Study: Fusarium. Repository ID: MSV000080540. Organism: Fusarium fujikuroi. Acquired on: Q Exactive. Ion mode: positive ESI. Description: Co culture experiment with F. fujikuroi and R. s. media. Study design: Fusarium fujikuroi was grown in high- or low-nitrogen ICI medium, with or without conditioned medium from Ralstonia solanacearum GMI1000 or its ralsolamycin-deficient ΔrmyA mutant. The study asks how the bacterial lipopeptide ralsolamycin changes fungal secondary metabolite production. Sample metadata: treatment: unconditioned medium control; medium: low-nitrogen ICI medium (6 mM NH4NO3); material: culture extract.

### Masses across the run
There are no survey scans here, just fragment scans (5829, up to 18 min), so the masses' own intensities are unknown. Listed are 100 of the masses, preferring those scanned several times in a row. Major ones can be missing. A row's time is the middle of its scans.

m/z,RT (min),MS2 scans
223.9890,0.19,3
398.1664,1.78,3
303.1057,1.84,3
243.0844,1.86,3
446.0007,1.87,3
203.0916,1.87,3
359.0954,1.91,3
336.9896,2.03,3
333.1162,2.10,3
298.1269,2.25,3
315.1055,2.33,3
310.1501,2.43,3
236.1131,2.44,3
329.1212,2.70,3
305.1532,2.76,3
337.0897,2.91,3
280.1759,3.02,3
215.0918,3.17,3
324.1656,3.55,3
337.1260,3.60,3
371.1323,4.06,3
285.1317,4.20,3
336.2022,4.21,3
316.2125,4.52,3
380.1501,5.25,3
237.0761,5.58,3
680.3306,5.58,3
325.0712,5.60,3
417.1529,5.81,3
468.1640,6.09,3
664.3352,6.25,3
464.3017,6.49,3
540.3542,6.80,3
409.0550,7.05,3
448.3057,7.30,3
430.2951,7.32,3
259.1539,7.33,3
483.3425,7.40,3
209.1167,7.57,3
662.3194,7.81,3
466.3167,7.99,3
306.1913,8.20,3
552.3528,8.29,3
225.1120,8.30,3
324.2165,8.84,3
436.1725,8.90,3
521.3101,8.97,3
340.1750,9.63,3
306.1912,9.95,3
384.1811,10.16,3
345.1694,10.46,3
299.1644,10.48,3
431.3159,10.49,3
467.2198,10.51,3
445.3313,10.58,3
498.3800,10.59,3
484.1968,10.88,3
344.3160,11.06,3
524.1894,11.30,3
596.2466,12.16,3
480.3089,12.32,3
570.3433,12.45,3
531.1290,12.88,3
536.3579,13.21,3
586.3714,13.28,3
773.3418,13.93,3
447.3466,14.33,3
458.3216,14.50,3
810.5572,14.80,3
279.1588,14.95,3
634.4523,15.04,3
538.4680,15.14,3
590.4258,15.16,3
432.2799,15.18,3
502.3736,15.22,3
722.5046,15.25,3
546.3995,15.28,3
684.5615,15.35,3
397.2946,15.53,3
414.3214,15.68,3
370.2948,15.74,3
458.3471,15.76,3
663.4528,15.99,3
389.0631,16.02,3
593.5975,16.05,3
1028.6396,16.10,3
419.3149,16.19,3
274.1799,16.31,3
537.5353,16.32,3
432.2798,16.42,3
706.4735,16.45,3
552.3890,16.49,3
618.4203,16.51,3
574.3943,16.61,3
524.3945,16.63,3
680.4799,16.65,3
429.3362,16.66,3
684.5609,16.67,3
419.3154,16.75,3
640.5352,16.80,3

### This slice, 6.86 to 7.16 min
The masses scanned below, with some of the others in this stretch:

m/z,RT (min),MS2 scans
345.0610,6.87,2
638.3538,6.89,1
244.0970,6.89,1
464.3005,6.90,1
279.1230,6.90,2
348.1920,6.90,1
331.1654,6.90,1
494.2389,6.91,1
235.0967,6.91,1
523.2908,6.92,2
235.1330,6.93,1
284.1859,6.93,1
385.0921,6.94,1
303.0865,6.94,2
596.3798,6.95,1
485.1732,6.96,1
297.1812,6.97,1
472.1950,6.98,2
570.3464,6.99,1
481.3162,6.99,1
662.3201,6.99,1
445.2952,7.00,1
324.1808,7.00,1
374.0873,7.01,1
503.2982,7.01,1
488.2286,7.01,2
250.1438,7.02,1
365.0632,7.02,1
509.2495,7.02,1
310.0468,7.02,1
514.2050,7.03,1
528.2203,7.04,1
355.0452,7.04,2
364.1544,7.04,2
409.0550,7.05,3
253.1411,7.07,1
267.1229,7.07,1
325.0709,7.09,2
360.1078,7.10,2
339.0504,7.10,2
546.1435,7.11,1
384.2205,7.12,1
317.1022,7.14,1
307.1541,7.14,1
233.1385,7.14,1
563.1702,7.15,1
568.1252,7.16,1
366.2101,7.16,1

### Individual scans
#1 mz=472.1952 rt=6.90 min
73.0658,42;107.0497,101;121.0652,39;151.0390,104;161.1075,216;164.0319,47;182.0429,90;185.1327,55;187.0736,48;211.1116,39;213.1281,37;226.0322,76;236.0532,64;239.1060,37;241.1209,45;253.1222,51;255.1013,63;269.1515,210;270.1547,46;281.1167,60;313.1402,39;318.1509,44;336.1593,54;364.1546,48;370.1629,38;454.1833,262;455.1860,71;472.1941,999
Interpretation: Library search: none. No formula scored well. By mass alone: 161.1075 C10H13N2+, 121.0652 C8H9O+, 107.0497 C7H7O+.

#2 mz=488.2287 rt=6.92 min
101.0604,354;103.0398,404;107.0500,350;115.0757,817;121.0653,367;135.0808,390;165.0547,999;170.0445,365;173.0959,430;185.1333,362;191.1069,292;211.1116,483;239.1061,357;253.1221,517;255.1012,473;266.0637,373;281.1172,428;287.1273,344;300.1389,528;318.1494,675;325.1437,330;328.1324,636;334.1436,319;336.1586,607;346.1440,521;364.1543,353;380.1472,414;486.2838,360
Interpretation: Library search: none. No formula scored well. By mass alone: 135.0808 C9H11O+, 121.0653 C8H9O+, 115.0757 C6H11O2+, 107.0500 C7H7O+, 103.0398 C4H7O3+, 101.0604 C5H9O2+.

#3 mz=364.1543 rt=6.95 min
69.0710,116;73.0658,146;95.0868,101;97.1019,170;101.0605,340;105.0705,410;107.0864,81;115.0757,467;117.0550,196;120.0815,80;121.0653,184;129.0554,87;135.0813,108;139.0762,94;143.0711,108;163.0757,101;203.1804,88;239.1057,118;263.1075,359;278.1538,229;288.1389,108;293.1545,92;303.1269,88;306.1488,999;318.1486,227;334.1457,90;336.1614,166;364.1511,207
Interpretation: The ion is C22H22NO4+. (p = 0.96).
Peak assignments: m/z 336.1614 C21H22NO3+ loss of CO; m/z 334.1457 C21H20NO3+ loss of CH2O; m/z 318.1486 C21H20NO2+ loss of CH2O2; m/z 306.1488 C20H20NO2+ loss of C2H2O2; m/z 293.1545 C20H21O2+ loss of C2HNO2; m/z 288.1389 C20H18NO+ loss of C2H4O3; m/z 278.1538 C19H20NO+ loss of C3H2O3; m/z 263.1075 C18H15O2+ loss of C4H7NO2; m/z 163.0757 C10H11O2+; m/z 143.0711 C7H11O3+; m/z 139.0762 C8H11O2+; m/z 135.0813 C9H11O+; m/z 129.0554 C6H9O3+; m/z 121.0653 C8H9O+; m/z 120.0815 C8H10N+; m/z 117.0550 C5H9O3+; m/z 115.0757 C6H11O2+; m/z 107.0864 C8H11+; m/z 105.0705 C8H9+; m/z 101.0605 C5H9O2+; m/z 97.1019 C7H13+; m/z 95.0868 C7H11+; m/z 73.0658 C4H9O+; m/z 69.0710 C5H9+

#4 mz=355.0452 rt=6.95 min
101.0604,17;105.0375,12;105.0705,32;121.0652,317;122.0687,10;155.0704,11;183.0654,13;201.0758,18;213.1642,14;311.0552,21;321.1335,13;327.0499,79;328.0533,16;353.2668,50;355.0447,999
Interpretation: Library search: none. Candidate ion formulas, none certain: C18H11O8+, score 0.60. Under C18H11O8+: fragment formulas: 327.0499 C17H11O7+, 311.0552 C17H11O6+.

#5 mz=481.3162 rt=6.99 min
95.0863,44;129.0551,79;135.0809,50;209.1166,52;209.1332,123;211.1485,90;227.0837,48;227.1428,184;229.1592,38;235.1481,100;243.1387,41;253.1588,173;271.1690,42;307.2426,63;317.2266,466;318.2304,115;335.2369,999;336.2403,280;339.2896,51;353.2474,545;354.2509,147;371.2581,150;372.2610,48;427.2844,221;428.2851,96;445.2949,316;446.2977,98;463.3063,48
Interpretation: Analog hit: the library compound | CCC(O)COC(=O)CCC(C)C1CCC2C3C(=O)CC4CC(O)CCC4(C)C3CC(O)C12C | [M+H]+ | delta +1.9793 | +O -CH2. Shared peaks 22, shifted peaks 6. So [M+H]+ of C27H44O7. The formula is firmer than the structure.
Peak assignments: m/z 463.3063 C27H43O6+ loss of H2O; m/z 445.2949 C27H41O5+ loss of 2 H2O; m/z 427.2844 C27H39O4+ loss of 3 H2O; m/z 371.2581 C24H35O3+; m/z 353.2474 C24H33O2+; m/z 335.2369 C24H31O+; m/z 317.2266 C24H29+; m/z 253.1588 C18H21O+; m/z 243.1387 C16H19O2+; m/z 235.1481 C18H19+; m/z 229.1592 C16H21O+; m/z 227.1428 C16H19O+; m/z 211.1485 C16H19+; m/z 209.1332 C16H17+; m/z 129.0551 C6H9O3+; m/z 95.0863 C7H11+

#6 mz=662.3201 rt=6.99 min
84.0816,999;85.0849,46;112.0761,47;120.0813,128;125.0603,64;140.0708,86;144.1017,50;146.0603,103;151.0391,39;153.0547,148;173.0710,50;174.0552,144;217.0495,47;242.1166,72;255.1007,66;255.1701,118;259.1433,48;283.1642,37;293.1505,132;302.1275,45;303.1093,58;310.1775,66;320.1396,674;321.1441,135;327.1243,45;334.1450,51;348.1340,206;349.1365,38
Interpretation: Ion formula probably C35H44N5O8+. (p = 0.79).
Peak assignments: m/z 348.1340 C20H18N3O3+; m/z 334.1450 C21H20NO3+; m/z 320.1396 C19H18N3O2+; m/z 310.1775 C15H24N3O4+; m/z 293.1505 C15H21N2O4+; m/z 217.0495 C12H9O4+; m/z 174.0552 C10H8NO2+; m/z 173.0710 C10H9N2O+; m/z 153.0547 C8H9O3+; m/z 146.0603 C9H8NO+; m/z 144.1017 C7H14NO2+; m/z 140.0708 C7H10NO2+; m/z 125.0603 C7H9O2+; m/z 120.0813 C8H10N+; m/z 112.0761 C6H10NO+; m/z 84.0816 C5H10N+

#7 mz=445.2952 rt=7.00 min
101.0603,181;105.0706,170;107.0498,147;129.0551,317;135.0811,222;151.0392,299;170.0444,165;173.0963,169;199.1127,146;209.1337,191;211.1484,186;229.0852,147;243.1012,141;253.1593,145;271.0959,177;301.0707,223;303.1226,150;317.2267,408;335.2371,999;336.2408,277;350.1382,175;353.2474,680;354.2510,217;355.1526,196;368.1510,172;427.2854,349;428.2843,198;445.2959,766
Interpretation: Appears at about the same time as scan 5, and the two masses fit one molecule, C27H44O7, as [M+H]+ there and [M+H-2H2O]+ here. The ion is then C27H41O5+.
Peak assignments: m/z 445.2959 C27H41O5+ (precursor); m/z 427.2854 C27H39O4+ loss of H2O; m/z 353.2474 C24H33O2+ loss of C3H8O3; m/z 335.2371 C24H31O+; m/z 317.2267 C24H29+; m/z 303.1226 C17H19O5+ loss of C10H22; m/z 253.1593 C18H21O+ loss of C9H20O4; m/z 243.1012 C15H15O3+; m/z 211.1484 C16H19+; m/z 209.1337 C16H17+; m/z 199.1127 C14H15O+; m/z 173.0963 C12H13O+; m/z 151.0392 C8H7O3+; m/z 135.0811 C9H11O+; m/z 129.0551 C6H9O3+; m/z 107.0498 C7H7O+; m/z 105.0706 C8H9+; m/z 101.0603 C5H9O2+

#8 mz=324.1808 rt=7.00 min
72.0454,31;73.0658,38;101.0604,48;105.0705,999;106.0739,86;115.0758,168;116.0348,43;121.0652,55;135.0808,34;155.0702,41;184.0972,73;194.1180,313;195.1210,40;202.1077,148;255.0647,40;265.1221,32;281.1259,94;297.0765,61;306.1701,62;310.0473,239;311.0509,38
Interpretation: Ion formula probably C17H26NO5+. (p = 0.83).
Peak assignments: m/z 306.1701 C17H24NO4+ loss of H2O; m/z 202.1077 C9H16NO4+ loss of C8H10O; m/z 194.1180 C11H16NO2+ loss of C6H10O3; m/z 184.0972 C9H14NO3+ loss of C8H12O2; m/z 155.0702 C8H11O3+ loss of C9H15NO2; m/z 121.0652 C8H9O+; m/z 116.0348 C4H6NO3+; m/z 115.0758 C6H11O2+; m/z 105.0705 C8H9+; m/z 101.0604 C5H9O2+

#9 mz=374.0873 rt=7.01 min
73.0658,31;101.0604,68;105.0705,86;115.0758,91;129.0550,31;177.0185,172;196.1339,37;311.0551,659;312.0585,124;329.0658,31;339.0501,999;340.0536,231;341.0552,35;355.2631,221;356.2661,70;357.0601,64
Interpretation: C18H16NO8+; most likely C18H12O8 as [M+NH4]+. No structure assigned. (p = 0.98).
Peak assignments: m/z 357.0601 C18H13O8+ loss of NH3; m/z 339.0501 C18H11O7+ loss of H2O + NH3; m/z 311.0551 C17H11O6+ loss of CH5NO2; m/z 177.0185 C9H5O4+ loss of C9H11NO4; m/z 105.0705 C8H9+; m/z 101.0604 C5H9O2+

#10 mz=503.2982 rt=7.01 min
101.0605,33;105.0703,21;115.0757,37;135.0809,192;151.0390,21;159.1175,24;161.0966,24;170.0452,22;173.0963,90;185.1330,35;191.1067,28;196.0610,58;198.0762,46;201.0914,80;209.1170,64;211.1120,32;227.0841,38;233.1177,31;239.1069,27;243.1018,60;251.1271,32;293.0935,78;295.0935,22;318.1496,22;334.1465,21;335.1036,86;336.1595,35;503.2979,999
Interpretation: Appears at about the same time as scan 5, and together they fit one molecule, C27H44O7, as [M+H]+ there and [M+Na]+ here. So this ion is probably C27H44NaO7+.
Peak assignments: m/z 503.2979 C27H44NaO7+ (precursor); m/z 251.1271 C12H20NaO4+; m/z 243.1018 C15H15O3+; m/z 239.1069 C16H15O2+; m/z 233.1177 C14H17O3+; m/z 211.1120 C15H15O+; m/z 209.1170 C12H17O3+; m/z 201.0914 C13H13O2+; m/z 191.1067 C12H15O2+; m/z 185.1330 C14H17+; m/z 173.0963 C12H13O+; m/z 161.0966 C11H13O+; m/z 159.1175 C12H15+; m/z 151.0390 C8H7O3+; m/z 135.0809 C9H11O+; m/z 115.0757 C6H11O2+; m/z 105.0703 C8H9+; m/z 101.0605 C5H9O2+

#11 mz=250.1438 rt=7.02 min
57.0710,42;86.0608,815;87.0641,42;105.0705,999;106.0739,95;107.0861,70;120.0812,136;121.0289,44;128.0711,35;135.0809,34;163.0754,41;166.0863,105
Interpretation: Ion formula probably C14H20NO3+. (p = 0.87).
Peak assignments: m/z 166.0863 C9H12NO2+ loss of C5H8O; m/z 163.0754 C10H11O2+ loss of C4H9NO; m/z 121.0289 C7H5O2+ loss of C7H15NO; m/z 120.0812 C8H10N+ loss of C6H10O3; m/z 107.0861 C8H11+ loss of C6H9NO3; m/z 105.0705 C8H9+ loss of C6H11NO3; m/z 86.0608 C4H8NO+ loss of C10H12O2; m/z 57.0710 C4H9+ loss of C10H11NO3

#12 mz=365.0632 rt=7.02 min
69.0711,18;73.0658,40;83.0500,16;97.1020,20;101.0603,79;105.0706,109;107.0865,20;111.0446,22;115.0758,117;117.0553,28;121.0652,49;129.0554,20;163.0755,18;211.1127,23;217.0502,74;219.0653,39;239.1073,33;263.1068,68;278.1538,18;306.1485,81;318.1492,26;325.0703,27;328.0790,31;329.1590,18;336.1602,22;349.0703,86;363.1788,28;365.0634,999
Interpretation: Ion formula probably C18H14NaO7+. Another ion of the same compound would help confirm this.

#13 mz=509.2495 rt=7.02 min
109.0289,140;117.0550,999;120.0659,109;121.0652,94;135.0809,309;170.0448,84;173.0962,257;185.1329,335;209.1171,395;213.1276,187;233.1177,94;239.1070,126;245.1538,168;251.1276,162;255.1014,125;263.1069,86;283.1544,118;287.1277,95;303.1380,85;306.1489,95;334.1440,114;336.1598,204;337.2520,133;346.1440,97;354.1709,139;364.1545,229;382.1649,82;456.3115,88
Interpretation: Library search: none. No formula scored well. By mass alone: 135.0809 C9H11O+, 121.0652 C8H9O+, 120.0659 C4H10NO3+, 117.0550 C5H9O3+, 109.0289 C6H5O2+.

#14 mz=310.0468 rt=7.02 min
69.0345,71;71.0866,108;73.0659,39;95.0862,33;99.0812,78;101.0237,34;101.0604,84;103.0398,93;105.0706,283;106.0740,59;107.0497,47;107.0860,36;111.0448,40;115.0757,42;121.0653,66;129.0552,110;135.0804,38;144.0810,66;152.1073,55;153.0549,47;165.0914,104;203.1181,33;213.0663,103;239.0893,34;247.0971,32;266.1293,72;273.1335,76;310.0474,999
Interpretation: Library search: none. No formula scored well. By mass alone: 144.0810 C10H10N+, 129.0552 C6H9O3+, 121.0653 C8H9O+, 111.0448 C6H7O2+, 107.0860 C8H11+, 107.0497 C7H7O+, 105.0706 C8H9+, 103.0398 C4H7O3+, 101.0604 C5H9O2+, 101.0237 C4H5O3+, 99.0812 C6H11O+, 95.0862 C7H11+, 69.0345 C4H5O+.

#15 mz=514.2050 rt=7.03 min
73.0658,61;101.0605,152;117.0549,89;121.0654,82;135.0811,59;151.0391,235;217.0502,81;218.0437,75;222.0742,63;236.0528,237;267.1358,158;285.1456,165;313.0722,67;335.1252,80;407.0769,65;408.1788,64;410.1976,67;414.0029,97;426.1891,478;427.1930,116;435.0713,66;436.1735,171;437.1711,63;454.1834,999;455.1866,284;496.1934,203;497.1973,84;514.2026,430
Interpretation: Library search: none. No formula scored well. By mass alone: 135.0811 C9H11O+, 121.0654 C8H9O+, 117.0549 C5H9O3+, 101.0605 C5H9O2+, 73.0658 C4H9O+.

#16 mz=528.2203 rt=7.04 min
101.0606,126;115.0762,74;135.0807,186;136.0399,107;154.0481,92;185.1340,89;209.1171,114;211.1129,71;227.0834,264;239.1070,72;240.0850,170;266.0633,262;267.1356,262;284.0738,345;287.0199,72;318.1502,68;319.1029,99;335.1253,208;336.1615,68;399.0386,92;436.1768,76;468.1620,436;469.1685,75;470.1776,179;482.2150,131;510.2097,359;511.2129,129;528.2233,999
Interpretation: Ion formula probably C26H35NNaO9+. Another ion of the same compound would help confirm this. (p = 0.71).
Peak assignments: m/z 528.2233 C26H35NNaO9+ (precursor); m/z 510.2097 C26H33NNaO8+ loss of H2O; m/z 482.2150 C25H33NNaO7+ loss of CH2O2; m/z 436.1768 C25H26NO6+; m/z 336.1615 C21H22NO3+; m/z 335.1253 C19H20NaO4+ loss of C7H15NO5; m/z 319.1029 C13H19O9+; m/z 284.0738 C10H15NNaO7+; m/z 267.1356 C16H20NaO2+; m/z 266.0633 C10H13NNaO6+; m/z 240.0850 C9H15NNaO5+; m/z 239.1070 C16H15O2+; m/z 211.1129 C15H15O+; m/z 209.1171 C12H17O3+; m/z 185.1340 C14H17+; m/z 154.0481 C5H9NNaO3+; m/z 136.0399 C7H6NO2+; m/z 135.0807 C9H11O+; m/z 115.0762 C6H11O2+; m/z 101.0606 C5H9O2+

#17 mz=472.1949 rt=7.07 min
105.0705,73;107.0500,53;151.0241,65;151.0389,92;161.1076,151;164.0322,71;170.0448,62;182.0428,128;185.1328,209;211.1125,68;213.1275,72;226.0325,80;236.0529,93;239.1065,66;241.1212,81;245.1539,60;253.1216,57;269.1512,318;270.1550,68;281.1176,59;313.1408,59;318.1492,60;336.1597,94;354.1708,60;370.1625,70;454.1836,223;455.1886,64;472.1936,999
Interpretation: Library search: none. Candidate ion formulas, none certain: C18H35NO11P+, score 0.68; C23H31NNaO8+, score 0.29. If right, neutral C18H34NO11P, [M+H]+. Under C18H35NO11P+: assigned ions: 454.1836 C18H33NO10P+, 370.1625 C14H29NO8P+, 336.1597 C14H27NO6P+, 313.1408 C12H26O7P+, 269.1512 C11H26O5P+, 253.1216 C10H22O5P+, 245.1539 C16H21O2+, 241.1212 C9H22O5P+, 239.1065 C16H15O2+, 236.0529 C4H15NO8P+, 213.1275 C15H17O+, 211.1125 C15H15O+, 185.1328 C14H17+, 170.0448 C7H8NO4+, 151.0389 C8H7O3+, 151.0241 C4H7O6+, 107.0500 C7H7O+, 105.0705 C8H9+.

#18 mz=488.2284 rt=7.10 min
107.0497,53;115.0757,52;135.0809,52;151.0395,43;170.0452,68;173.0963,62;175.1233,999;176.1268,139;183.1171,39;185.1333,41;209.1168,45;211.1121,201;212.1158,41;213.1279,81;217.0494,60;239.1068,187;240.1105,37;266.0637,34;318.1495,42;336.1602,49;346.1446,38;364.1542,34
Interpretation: Ion formula probably C26H34NO8+. Another ion of the same compound would help confirm this.

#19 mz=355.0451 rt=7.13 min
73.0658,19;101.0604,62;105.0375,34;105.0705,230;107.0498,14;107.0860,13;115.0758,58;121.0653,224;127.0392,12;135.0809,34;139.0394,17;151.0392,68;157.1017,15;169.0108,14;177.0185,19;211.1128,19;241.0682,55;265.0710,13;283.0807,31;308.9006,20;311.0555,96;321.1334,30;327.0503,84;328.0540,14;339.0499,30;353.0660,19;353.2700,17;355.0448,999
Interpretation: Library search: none. Candidate ion formulas, none certain: C18H11O8+, score 0.84. Under C18H11O8+: peaks explained: 327.0503 C17H11O7+, 311.0555 C17H11O6+, 177.0185 C9H5O4+. Neutral losses: CO to 327.0503, CO2 to 311.0555.

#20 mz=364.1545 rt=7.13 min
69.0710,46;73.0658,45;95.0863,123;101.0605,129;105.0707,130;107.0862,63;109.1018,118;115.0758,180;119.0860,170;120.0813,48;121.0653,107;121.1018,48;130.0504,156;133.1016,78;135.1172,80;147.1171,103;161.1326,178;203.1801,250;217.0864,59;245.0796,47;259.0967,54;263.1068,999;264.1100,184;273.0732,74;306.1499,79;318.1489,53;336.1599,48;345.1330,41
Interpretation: Ion formula probably C22H22NO4+. This scan alone may not settle the call. (p = 0.89).
Peak assignments: m/z 336.1599 C21H22NO3+ loss of CO; m/z 318.1489 C21H20NO2+ loss of CH2O2; m/z 306.1499 C20H20NO2+ loss of C2H2O2; m/z 263.1068 C18H15O2+ loss of C4H7NO2; m/z 259.0967 C15H15O4+ loss of C7H7N; m/z 217.0864 C13H13O3+ loss of C9H9NO; m/z 161.1326 C12H17+; m/z 147.1171 C11H15+; m/z 135.1172 C10H15+; m/z 133.1016 C10H13+; m/z 130.0504 C5H8NO3+; m/z 121.1018 C9H13+; m/z 121.0653 C8H9O+; m/z 120.0813 C8H10N+; m/z 119.0860 C9H11+; m/z 115.0758 C6H11O2+; m/z 109.1018 C8H13+; m/z 107.0862 C8H11+; m/z 105.0707 C8H9+; m/z 101.0605 C5H9O2+; m/z 95.0863 C7H11+; m/z 73.0658 C4H9O+; m/z 69.0710 C5H9+

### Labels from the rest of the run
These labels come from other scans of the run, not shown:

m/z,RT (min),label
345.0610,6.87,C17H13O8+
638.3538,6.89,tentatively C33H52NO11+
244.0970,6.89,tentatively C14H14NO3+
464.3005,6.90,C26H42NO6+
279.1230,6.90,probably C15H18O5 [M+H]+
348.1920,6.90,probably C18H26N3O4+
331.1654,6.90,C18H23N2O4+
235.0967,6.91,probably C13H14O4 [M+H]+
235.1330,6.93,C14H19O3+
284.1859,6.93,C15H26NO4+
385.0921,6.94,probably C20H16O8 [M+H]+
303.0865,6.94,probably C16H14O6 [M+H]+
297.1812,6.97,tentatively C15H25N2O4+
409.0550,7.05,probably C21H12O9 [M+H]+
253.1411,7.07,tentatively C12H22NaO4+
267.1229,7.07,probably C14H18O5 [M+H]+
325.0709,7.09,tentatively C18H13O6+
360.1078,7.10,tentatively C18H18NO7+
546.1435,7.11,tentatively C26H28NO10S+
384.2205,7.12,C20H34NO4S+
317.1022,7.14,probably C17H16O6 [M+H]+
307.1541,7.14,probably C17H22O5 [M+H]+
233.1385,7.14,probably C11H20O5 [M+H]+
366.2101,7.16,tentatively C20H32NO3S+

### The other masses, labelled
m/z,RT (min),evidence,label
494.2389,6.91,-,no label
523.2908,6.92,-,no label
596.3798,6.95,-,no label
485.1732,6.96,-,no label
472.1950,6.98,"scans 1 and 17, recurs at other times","no label (perhaps background, or a peak's tail)"
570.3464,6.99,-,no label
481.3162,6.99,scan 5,probably C27H44O7 [M+H]+
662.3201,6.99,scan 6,tentatively C35H44N5O8+
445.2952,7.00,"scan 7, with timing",probably [M+H-2H2O]+ of the molecule that gives 481.3162 (C27H44O7)
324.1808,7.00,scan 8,tentatively C17H26NO5+
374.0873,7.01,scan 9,probably C18H12O8 [M+NH4]+
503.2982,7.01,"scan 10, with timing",probably [M+Na]+ of the molecule that gives 481.3162 (C27H44O7)
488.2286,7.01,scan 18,tentatively C26H34NO8+
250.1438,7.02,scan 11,tentatively C14H20NO3+
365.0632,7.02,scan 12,tentatively C18H14NaO7+
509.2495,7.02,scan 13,no label
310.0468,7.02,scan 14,no label
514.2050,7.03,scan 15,no label
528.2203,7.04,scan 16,tentatively C26H35NNaO9+
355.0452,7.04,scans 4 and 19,no label
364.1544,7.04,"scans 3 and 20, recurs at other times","C22H22NO4+ (perhaps background, or a peak's tail)"
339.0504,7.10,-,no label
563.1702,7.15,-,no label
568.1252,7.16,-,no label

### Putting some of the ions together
- At 6.99 min, 3 masses probably come from one molecule, C27H44O7: 481.3162 [M+H]+, 503.2982 [M+Na]+ and 445.2952 [M+H-2H2O]+.